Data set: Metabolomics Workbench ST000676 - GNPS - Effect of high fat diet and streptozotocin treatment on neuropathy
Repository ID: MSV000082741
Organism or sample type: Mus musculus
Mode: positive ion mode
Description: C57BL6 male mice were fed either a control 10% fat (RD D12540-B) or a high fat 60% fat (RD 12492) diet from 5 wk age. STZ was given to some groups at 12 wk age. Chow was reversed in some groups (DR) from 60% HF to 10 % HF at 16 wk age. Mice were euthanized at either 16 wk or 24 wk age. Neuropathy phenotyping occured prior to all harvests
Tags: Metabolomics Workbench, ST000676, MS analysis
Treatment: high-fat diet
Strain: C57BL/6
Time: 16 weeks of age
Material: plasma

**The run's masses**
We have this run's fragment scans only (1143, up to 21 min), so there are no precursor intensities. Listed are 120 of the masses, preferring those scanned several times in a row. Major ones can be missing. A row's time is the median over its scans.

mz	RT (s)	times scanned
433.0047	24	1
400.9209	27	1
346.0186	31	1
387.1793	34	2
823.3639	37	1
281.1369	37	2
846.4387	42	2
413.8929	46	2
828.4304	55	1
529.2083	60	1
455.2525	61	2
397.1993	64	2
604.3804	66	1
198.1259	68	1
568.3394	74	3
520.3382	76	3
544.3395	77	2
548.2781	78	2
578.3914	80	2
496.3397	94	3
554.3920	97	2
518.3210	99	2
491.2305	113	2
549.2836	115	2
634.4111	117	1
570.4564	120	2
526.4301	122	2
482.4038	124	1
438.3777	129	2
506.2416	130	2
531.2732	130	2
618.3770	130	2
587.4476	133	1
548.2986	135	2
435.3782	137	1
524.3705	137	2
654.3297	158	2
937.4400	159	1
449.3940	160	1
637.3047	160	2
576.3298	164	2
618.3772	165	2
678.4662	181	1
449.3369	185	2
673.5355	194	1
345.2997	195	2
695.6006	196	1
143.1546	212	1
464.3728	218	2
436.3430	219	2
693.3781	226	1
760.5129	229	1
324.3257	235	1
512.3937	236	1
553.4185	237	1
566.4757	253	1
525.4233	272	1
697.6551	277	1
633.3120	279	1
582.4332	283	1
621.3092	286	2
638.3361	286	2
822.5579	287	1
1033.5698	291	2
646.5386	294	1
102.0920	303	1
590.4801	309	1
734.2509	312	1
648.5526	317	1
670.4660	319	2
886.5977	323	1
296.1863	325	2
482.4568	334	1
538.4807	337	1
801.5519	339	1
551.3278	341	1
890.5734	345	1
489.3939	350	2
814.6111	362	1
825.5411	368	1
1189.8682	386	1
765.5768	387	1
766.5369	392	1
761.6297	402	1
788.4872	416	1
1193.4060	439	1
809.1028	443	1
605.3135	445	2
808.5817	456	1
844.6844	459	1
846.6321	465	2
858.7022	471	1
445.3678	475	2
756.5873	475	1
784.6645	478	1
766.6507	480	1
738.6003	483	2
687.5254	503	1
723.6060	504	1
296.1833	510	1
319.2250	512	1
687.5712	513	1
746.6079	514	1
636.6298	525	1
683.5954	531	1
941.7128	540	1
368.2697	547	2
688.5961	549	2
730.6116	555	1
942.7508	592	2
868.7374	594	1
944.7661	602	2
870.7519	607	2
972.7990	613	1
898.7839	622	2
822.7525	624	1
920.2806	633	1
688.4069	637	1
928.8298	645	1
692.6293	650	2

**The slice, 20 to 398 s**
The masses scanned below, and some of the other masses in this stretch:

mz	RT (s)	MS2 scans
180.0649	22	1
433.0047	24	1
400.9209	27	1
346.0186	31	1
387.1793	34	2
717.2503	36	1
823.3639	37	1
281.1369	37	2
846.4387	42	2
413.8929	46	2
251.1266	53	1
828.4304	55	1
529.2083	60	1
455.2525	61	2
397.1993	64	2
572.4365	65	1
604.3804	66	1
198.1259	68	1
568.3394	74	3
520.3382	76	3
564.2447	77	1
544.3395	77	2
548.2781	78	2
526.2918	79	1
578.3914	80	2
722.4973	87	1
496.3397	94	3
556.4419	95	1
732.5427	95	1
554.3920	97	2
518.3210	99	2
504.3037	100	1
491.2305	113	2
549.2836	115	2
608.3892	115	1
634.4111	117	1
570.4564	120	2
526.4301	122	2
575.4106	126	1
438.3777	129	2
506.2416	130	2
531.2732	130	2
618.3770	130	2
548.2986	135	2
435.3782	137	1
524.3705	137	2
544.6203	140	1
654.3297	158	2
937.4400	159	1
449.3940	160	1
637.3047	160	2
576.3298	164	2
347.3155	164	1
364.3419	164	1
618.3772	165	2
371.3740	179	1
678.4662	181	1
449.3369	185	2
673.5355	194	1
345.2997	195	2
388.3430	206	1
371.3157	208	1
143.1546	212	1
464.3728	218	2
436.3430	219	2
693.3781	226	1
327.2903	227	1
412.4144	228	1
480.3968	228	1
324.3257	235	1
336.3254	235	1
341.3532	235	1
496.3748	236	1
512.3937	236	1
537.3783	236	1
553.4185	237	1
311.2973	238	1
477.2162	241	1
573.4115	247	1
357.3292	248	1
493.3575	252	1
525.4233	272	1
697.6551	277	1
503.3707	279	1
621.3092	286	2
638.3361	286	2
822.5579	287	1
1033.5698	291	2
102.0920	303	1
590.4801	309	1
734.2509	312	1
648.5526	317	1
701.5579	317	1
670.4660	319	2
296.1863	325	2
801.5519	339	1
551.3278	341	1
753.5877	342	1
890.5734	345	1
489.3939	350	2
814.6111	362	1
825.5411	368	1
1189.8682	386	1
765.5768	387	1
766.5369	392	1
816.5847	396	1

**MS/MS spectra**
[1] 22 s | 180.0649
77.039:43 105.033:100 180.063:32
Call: The ion is C9H10NO3+. Likely class: Benzene and substituted derivatives.
Annotated peaks: 105.033 C7H5O+ loss of C2H5NO2; 77.039 C6H5+ loss of C3H5NO3

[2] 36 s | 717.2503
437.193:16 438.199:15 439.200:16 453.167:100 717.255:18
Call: Tentative formulas, best first: C32H46O16P+, score 0.18; C37H42NaO13+, score 0.09. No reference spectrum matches.

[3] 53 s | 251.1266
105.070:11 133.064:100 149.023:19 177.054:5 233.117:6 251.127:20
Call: C14H19O4+; most likely C14H18O4 as [M+H]+. No structure assigned. Likely class: Benzene and substituted derivatives.
Annotated peaks: 251.127 C14H19O4+ precursor; 233.117 C14H17O3+ loss of H2O; 177.054 C10H9O3+ loss of C4H10O; 149.023 C8H5O3+ loss of C6H14O; 133.064 C9H9O+ loss of C5H10O3; 105.070 C8H9+ loss of C6H10O4

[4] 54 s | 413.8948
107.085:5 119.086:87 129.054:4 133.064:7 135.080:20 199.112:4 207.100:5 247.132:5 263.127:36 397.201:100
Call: Fragments with one fitting formula: 119.086 C9H11+, 107.085 C8H11+. Formula: undetermined. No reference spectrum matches.

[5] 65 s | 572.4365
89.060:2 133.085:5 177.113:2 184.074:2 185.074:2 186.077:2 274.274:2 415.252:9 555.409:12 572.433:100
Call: C28H62NO10+; most likely C28H58O10 as [M+NH4]+. No structure assigned. Likely class: Organooxygen compounds.
Ranked candidates for C28H58O10 [M+NH4]+: CCCCCCCCCCOCCOCCOCCOCCOCCOCCOCCOCCOCCO, p=0.52; CC(C)CCCCCCCOCCOCCOCCOCCOCCOCCOCCOCCOCCO, p=0.06; other, p=0.42
Annotated peaks: 572.433 C28H62NO10+ precursor; 555.409 C28H59O10+ loss of NH3; 415.252 C18H39O10+ loss of C10H23N; 274.274 C16H36NO2+; 186.077 C8H12NO4+; 177.113 C8H17O4+; 133.085 C6H13O3+; 89.060 C4H9O2+

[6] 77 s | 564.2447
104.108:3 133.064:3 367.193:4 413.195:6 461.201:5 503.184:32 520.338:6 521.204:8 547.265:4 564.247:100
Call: Tentative formulas, best first: C25H42NO11S+, score 0.15. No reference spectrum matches.

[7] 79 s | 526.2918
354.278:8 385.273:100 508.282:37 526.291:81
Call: lysophosphatidylethanolamine; LPE 22:6; C27H44NO7P; [M+H]+. The chain is known only by its carbons and double bonds.
Annotated peaks: 526.291 C27H45NO7P+ precursor; 508.282 C27H43NO6P+ loss of H2O; 385.273 C25H37O3+ loss of C2H8NO4P

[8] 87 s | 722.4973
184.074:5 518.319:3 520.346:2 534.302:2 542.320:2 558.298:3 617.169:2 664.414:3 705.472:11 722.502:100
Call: Losses from the precursor: NH3 to 705.472. Tentative formulas, best first: C37H73NO10P+, score 0.46. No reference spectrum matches.

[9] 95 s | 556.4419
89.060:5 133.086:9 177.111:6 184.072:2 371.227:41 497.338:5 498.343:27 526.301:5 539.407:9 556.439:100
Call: C28H62NO9+; most likely C28H58O9 as [M+NH4]+. No structure assigned. Likely class: Organooxygen compounds.
Ranked candidates for C28H58O9 [M+NH4]+: Octaethylene glycol monododecyl ether, CCCCCCCCCCCCOCCOCCOCCOCCOCCOCCOCCOCCO, p=0.48; CCCCCCCCCCC(C)OCCOCCOCCOCCOCCOCCOCCOCCO (in silico), p=0.05; CC(C)CC(C)CC(CC(C)C)OCCOCCOCCOCCOCCOCCOCCOCCO, p=0.04; other, p=0.43
Annotated peaks: 556.439 C28H62NO9+ precursor; 371.227 C16H35O9+ loss of C12H27N; 177.111 C8H17O4+; 133.086 C6H13O3+; 89.060 C4H9O2+

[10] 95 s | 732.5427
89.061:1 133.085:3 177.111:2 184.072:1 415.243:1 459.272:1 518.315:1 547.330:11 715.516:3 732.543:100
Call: C36H78NO13+; most likely C36H74O13 as [M+NH4]+. No structure assigned. Likely class: Organooxygen compounds.
Ranked candidates for C36H74O13 [M+NH4]+: CCCCCCCCCCCCOCCOCCOCCOCCOCCOCCOCCOCCOCCOCCOCCOCCO, p=0.35; CCCCCCCCCCC(C)OCCOCCOCCOCCOCCOCCOCCOCCOCCOCCOCCOCCO (in silico), p=0.04; other, p=0.61
Annotated peaks: 732.543 C36H78NO13+ precursor; 715.516 C36H75O13+ loss of NH3; 547.330 C24H51O13+ loss of C12H27N; 518.315 C22H48NO12+; 177.111 C8H17O4+; 89.061 C4H9O2+

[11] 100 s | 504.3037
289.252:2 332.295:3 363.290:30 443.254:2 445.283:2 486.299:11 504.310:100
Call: Probably LPE 20:3, C25H46NO7P, as [M+H]+.
Annotated peaks: 504.310 C25H47NO7P+ precursor; 486.299 C25H45NO6P+ loss of H2O; 443.254 C23H40O6P+ loss of C2H7NO; 363.290 C23H39O3+ loss of C2H8NO4P; 332.295 C22H38NO+ loss of C3H9O6P; 289.252 C20H33O+

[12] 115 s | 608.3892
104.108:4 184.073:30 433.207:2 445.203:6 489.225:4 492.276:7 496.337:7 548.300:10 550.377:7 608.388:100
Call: A weak lead: PC 22:1;O, C30H58NO9P, [M+H]+.
Annotated peaks: 608.388 C30H59NO9P+ precursor; 496.337 C24H51NO7P+ loss of C6H8O2; 184.073 C5H15NO4P+; 104.108 C5H14NO+

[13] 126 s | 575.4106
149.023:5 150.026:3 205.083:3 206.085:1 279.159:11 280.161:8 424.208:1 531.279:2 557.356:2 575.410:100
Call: C29H60NaO9+; most likely C29H60O9 as [M+Na]+. No structure assigned. Another ion of the same compound would help confirm this.
Annotated peaks: 575.410 C29H60NaO9+ precursor; 279.159 C16H23O4+; 149.023 C8H5O3+

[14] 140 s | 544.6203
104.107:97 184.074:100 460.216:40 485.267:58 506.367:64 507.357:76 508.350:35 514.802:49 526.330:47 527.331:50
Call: Fragments with one fitting formula: 104.107 C5H14NO+. Possible markers: 104.107 (choline). Formula: undetermined. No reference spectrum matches.

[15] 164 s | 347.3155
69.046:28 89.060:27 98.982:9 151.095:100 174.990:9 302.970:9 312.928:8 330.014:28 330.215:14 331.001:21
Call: The ion is C20H43O4+. Another ion of the same compound would help confirm this.
Annotated peaks: 151.095 C6H15O4+ loss of C14H28

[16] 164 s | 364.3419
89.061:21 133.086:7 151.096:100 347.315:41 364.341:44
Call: [M+NH4]+ of C20H42O4; probably 2-[2-(2-tetradecoxyethoxy)ethoxy]ethanol, CCCCCCCCCCCCCCOCCOCCOCCO or a near isomer. Likely class: Organooxygen compounds.
Annotated peaks: 364.341 C20H46NO4+ precursor; 347.315 C20H43O4+ loss of NH3; 151.096 C6H15O4+

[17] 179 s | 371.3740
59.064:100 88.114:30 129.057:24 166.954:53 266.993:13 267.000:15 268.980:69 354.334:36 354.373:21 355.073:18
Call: Formula: undetermined. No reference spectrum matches.

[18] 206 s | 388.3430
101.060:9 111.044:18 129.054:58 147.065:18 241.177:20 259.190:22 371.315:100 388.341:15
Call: [M+NH4]+ of C22H42O4; best candidate, uncertain: Di(2-ethylhexyl) adipate, CCCCC(CC)COC(=O)CCCCC(=O)OCC(CC)CCCC. Likely class: Fatty Acyls.
Ranked candidates for C22H42O4 [M+NH4]+: Di(2-ethylhexyl) adipate, CCCCC(CC)COC(=O)CCCCC(=O)OCC(CC)CCCC, p=0.56; Dioctyl adipate, CCCCCCCCOC(=O)CCCCC(=O)OCCCCCCCC, p=0.07; other, p=0.37
Annotated peaks: 388.341 C22H46NO4+ precursor; 371.315 C22H43O4+ loss of NH3; 259.190 C14H27O4+ loss of C8H19N; 147.065 C6H11O4+; 129.054 C6H9O3+; 111.044 C6H7O2+; 101.060 C5H9O2+

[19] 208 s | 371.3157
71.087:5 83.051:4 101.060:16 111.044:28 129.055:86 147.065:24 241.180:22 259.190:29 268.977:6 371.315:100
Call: Comes out with scan 18, and the two masses fit one molecule, C22H42O4, as [M+NH4]+ there and [M+H]+ here. That would make the ion C22H43O4+.
Annotated peaks: 371.315 C22H43O4+ precursor; 259.190 C14H27O4+ loss of C8H16; 241.180 C14H25O3+ loss of C8H18O; 147.065 C6H11O4+; 129.055 C6H9O3+; 111.044 C6H7O2+; 101.060 C5H9O2+

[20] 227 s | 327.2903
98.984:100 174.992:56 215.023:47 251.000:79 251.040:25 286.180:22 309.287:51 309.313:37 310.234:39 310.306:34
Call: Formula: undetermined. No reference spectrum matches.

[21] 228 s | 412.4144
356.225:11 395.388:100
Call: Losses from the precursor: NH3 to 395.388. Tentative formulas, best first: C26H54NO2+, score 0.94. If right, neutral C26H53NO2, [M+H]+. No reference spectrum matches.

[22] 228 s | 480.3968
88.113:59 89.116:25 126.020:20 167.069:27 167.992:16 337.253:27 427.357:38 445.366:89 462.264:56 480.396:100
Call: Fragments with one fitting formula: 88.113 C5H14N+. Formula: undetermined. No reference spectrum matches.

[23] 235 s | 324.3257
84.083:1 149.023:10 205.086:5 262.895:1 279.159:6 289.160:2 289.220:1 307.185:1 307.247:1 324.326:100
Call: Best ion formula, uncertain: C21H42NO+. Another ion of the same compound would help confirm this.

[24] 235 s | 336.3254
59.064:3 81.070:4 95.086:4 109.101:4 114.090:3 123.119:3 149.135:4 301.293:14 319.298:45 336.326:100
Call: Best ion formula, uncertain: C22H42NO+.
Annotated peaks: 336.326 C22H42NO+ precursor; 319.298 C22H39O+ loss of NH3; 114.090 C6H12NO+; 109.101 C8H13+; 95.086 C7H11+; 81.070 C6H9+

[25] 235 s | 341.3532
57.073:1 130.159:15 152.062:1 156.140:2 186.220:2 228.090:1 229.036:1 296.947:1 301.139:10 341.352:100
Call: [M+H]+ of C21H44N2O; a weak lead is 1,1-dibutyl-3-dodecylurea, CCCCCCCCCCCCNC(=O)N(CCCC)CCCC or something close to it. Likely class: Organic carbonic acids and derivatives.
Annotated peaks: 341.352 C21H45N2O+ precursor; 130.159 C8H20N+

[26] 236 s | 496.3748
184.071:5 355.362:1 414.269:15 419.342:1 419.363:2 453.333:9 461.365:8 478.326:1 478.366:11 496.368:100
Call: Losses from the precursor: H2O to 478.366. Formula: undetermined. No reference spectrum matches.

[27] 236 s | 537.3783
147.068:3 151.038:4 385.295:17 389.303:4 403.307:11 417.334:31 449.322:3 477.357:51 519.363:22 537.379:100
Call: Best ion formula, uncertain: C31H53O7+.
Annotated peaks: 537.379 C31H53O7+ precursor; 477.357 C29H49O5+ loss of C2H4O2; 417.334 C27H45O3+ loss of C4H8O4; 403.307 C22H43O6+ loss of C9H10O; 389.303 C25H41O3+ loss of C6H12O4; 385.295 C22H41O5+ loss of C9H12O2; 151.038 C8H7O3+

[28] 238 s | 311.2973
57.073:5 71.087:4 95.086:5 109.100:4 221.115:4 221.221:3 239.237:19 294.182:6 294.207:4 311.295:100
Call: Fragments with one fitting formula: 95.086 C7H11+. Formula: undetermined. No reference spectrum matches.

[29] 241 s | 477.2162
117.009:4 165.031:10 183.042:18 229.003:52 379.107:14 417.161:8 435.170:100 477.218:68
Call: Best ion formula, uncertain: C22H39O7P2+. Likely class: Benzene and substituted derivatives.
Annotated peaks: 477.218 C22H39O7P2+ precursor; 435.170 C19H33O7P2+ loss of C3H6; 417.161 C19H31O6P2+ loss of C3H8O; 379.107 C15H25O7P2+ loss of C7H14; 229.003 C5H11O6P2+; 165.031 C5H10O4P+

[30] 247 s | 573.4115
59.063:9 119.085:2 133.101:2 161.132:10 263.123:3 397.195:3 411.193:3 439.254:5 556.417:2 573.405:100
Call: Fragments with one fitting formula: 161.132 C12H17+, 133.101 C10H13+, 119.085 C9H11+. Formula: undetermined. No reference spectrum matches.

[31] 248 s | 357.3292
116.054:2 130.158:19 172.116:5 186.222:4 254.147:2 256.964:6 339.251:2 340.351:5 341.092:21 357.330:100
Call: C21H45N2S+; most likely C21H44N2S as [M+H]+. No structure assigned.

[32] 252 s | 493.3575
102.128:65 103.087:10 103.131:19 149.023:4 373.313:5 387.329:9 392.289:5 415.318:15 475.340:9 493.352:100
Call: Fragments with one fitting formula: 103.087 C4H11N2O+, 102.128 C6H16N+. Formula: undetermined. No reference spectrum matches.

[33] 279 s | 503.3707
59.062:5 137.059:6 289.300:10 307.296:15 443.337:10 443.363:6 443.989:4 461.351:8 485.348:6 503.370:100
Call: Formula: undetermined. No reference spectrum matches.

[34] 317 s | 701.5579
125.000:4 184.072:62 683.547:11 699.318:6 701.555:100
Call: Fragments are those of a sphingomyelin. Mass fits SM 34:2;O2, C39H77N2O6P, as [M+H]+.
Annotated peaks: 701.555 C39H78N2O6P+ precursor; 683.547 C39H76N2O5P+ loss of H2O; 184.072 C5H15NO4P+; 125.000 C2H6O4P+

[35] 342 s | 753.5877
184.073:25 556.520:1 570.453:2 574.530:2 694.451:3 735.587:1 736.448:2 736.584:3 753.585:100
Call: C43H82N2O6P+; most likely C43H81N2O6P as [M+H]+. No structure assigned.
Annotated peaks: 753.585 C43H82N2O6P+ precursor; 736.584 C43H81N2O5P+•; 574.530 C34H73NO3P+ loss of C9H9NO3; 184.073 C5H15NO4P+

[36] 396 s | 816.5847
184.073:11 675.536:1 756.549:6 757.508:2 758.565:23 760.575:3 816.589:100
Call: C48H83NO7P+; most likely C48H82NO7P as [M+H]+. No structure assigned. Likely class: Glycerophospholipids.
Annotated peaks: 816.589 C48H83NO7P+ precursor; 760.575 C46H81O6P+•; 758.565 C46H79O6P+•; 756.549 C46H77O6P+•; 184.073 C5H15NO4P+

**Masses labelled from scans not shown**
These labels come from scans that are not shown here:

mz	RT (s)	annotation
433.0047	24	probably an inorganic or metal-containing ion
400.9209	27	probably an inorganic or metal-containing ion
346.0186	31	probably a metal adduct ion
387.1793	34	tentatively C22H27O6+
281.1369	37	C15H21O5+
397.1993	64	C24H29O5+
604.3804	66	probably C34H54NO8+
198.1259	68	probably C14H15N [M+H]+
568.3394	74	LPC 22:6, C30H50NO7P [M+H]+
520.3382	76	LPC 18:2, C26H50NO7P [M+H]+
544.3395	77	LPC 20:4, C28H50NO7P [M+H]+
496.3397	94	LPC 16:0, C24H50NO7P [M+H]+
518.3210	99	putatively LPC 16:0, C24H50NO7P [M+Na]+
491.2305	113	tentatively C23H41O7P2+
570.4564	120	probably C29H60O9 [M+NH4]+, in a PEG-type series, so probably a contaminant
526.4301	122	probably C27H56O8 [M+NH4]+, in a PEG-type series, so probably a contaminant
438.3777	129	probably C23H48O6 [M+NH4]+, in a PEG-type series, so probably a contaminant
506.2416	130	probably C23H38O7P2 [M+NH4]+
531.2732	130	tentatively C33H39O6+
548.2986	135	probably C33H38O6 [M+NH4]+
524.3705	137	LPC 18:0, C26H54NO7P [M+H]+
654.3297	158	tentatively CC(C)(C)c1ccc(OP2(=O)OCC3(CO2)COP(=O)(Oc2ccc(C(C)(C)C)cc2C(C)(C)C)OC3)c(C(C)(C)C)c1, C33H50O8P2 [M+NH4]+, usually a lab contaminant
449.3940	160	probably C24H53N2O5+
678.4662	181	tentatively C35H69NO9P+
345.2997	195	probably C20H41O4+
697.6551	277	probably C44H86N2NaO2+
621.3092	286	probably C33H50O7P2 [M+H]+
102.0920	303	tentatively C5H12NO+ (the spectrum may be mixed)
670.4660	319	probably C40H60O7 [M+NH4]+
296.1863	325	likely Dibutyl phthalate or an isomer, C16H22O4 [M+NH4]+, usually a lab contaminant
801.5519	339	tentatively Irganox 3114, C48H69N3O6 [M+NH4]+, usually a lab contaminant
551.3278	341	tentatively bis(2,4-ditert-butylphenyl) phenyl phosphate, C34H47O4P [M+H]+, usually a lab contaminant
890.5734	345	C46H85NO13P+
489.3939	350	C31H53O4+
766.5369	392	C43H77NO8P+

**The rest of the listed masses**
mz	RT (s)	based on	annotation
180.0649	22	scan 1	C9H10NO3+
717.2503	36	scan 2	unknown
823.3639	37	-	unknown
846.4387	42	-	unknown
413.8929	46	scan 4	unknown
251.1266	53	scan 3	probably C14H18O4 [M+H]+
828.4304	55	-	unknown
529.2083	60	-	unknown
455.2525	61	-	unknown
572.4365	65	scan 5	probably C28H58O10 [M+NH4]+
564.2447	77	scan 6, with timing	probably [M+K]+ of the molecule that gives 526.2918 (LPE 22:6)
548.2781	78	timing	probably [M+Na]+ of the molecule that gives 526.2918 (LPE 22:6)
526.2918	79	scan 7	LPE 22:6, C27H44NO7P [M+H]+
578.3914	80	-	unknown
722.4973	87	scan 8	unknown
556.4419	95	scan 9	probably C28H58O9 [M+NH4]+, in a PEG-type series, so probably a contaminant
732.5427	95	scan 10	probably C36H74O13 [M+NH4]+
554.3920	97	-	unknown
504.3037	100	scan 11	likely LPE 20:3, C25H46NO7P [M+H]+
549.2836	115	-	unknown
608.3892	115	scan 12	tentatively PC 22:1;O, C30H58NO9P [M+H]+
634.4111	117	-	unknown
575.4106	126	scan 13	probably C29H60O9 [M+Na]+
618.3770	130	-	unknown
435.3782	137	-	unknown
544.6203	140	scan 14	unknown
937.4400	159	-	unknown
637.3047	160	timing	probably [M+H]+ of the molecule that gives 654.3297 (C33H50O8P2), usually a lab contaminant
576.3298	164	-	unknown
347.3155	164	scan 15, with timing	probably [M+H]+ of the molecule that gives 364.3419 (likely 2-[2-(2-tetradecoxyethoxy)ethoxy]ethanol or an isomer), usually a lab contaminant
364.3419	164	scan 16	likely 2-[2-(2-tetradecoxyethoxy)ethoxy]ethanol or an isomer, C20H42O4 [M+NH4]+, usually a lab contaminant
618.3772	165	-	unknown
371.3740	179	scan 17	unknown
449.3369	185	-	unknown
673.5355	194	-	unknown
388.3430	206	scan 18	tentatively Di(2-ethylhexyl) adipate, C22H42O4 [M+NH4]+, usually a lab contaminant
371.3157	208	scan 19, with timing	probably [M+H]+ of the molecule that gives 388.3430 (tentatively Di(2-ethylhexyl) adipate), usually a lab contaminant
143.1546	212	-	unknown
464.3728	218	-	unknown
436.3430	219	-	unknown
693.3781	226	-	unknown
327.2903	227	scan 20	unknown
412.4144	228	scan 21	unknown
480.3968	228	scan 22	unknown
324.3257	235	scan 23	tentatively C21H42NO+
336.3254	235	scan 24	tentatively C22H42NO+
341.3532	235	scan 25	tentatively 1,1-dibutyl-3-dodecylurea or an isomer, C21H44N2O [M+H]+, usually a lab contaminant
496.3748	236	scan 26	unknown
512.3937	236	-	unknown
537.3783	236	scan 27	tentatively C31H53O7+
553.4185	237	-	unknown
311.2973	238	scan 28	unknown
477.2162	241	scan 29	tentatively C22H39O7P2+
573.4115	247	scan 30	unknown
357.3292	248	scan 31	probably C21H44N2S [M+H]+
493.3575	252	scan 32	unknown
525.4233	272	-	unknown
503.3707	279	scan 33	unknown
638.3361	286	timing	probably [M+NH4]+ of the molecule that gives 621.3092 (C33H50O7P2)
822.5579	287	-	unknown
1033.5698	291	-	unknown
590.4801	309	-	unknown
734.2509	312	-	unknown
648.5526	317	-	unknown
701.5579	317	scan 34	SM 34:2;O2, C39H77N2O6P [M+H]+
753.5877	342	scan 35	probably C43H81N2O6P [M+H]+
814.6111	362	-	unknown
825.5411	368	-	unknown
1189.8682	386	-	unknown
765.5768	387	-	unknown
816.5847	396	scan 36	probably C48H82NO7P [M+H]+

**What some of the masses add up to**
- At 79 s, 3 masses probably come from one molecule, LPE 22:6 (C27H44NO7P): 526.2918 [M+H]+, 548.2781 [M+Na]+ and 564.2447 [M+K]+.
- At 158 s, 2 masses probably come from one molecule, tentatively CC(C)(C)c1ccc(OP2(=O)OCC3(CO2)COP(=O)(Oc2ccc(C(C)(C)C)cc2C(C)(C)C)OC3)c(C(C)(C)C)c1 (C33H50O8P2), usually a lab contaminant: 654.3297 [M+NH4]+ and 637.3047 [M+H]+.
- At 164 s, 2 masses probably come from one molecule, likely 2-[2-(2-tetradecoxyethoxy)ethoxy]ethanol or an isomer (C20H42O4), usually a lab contaminant: 364.3419 [M+NH4]+ and 347.3155 [M+H]+.
- At 206 s, 2 masses probably come from one molecule, tentatively Di(2-ethylhexyl) adipate (C22H42O4), usually a lab contaminant: 388.3430 [M+NH4]+ and 371.3157 [M+H]+.
- At 286 s, 2 masses probably come from one molecule, C33H50O7P2: 621.3092 [M+H]+ and 638.3361 [M+NH4]+.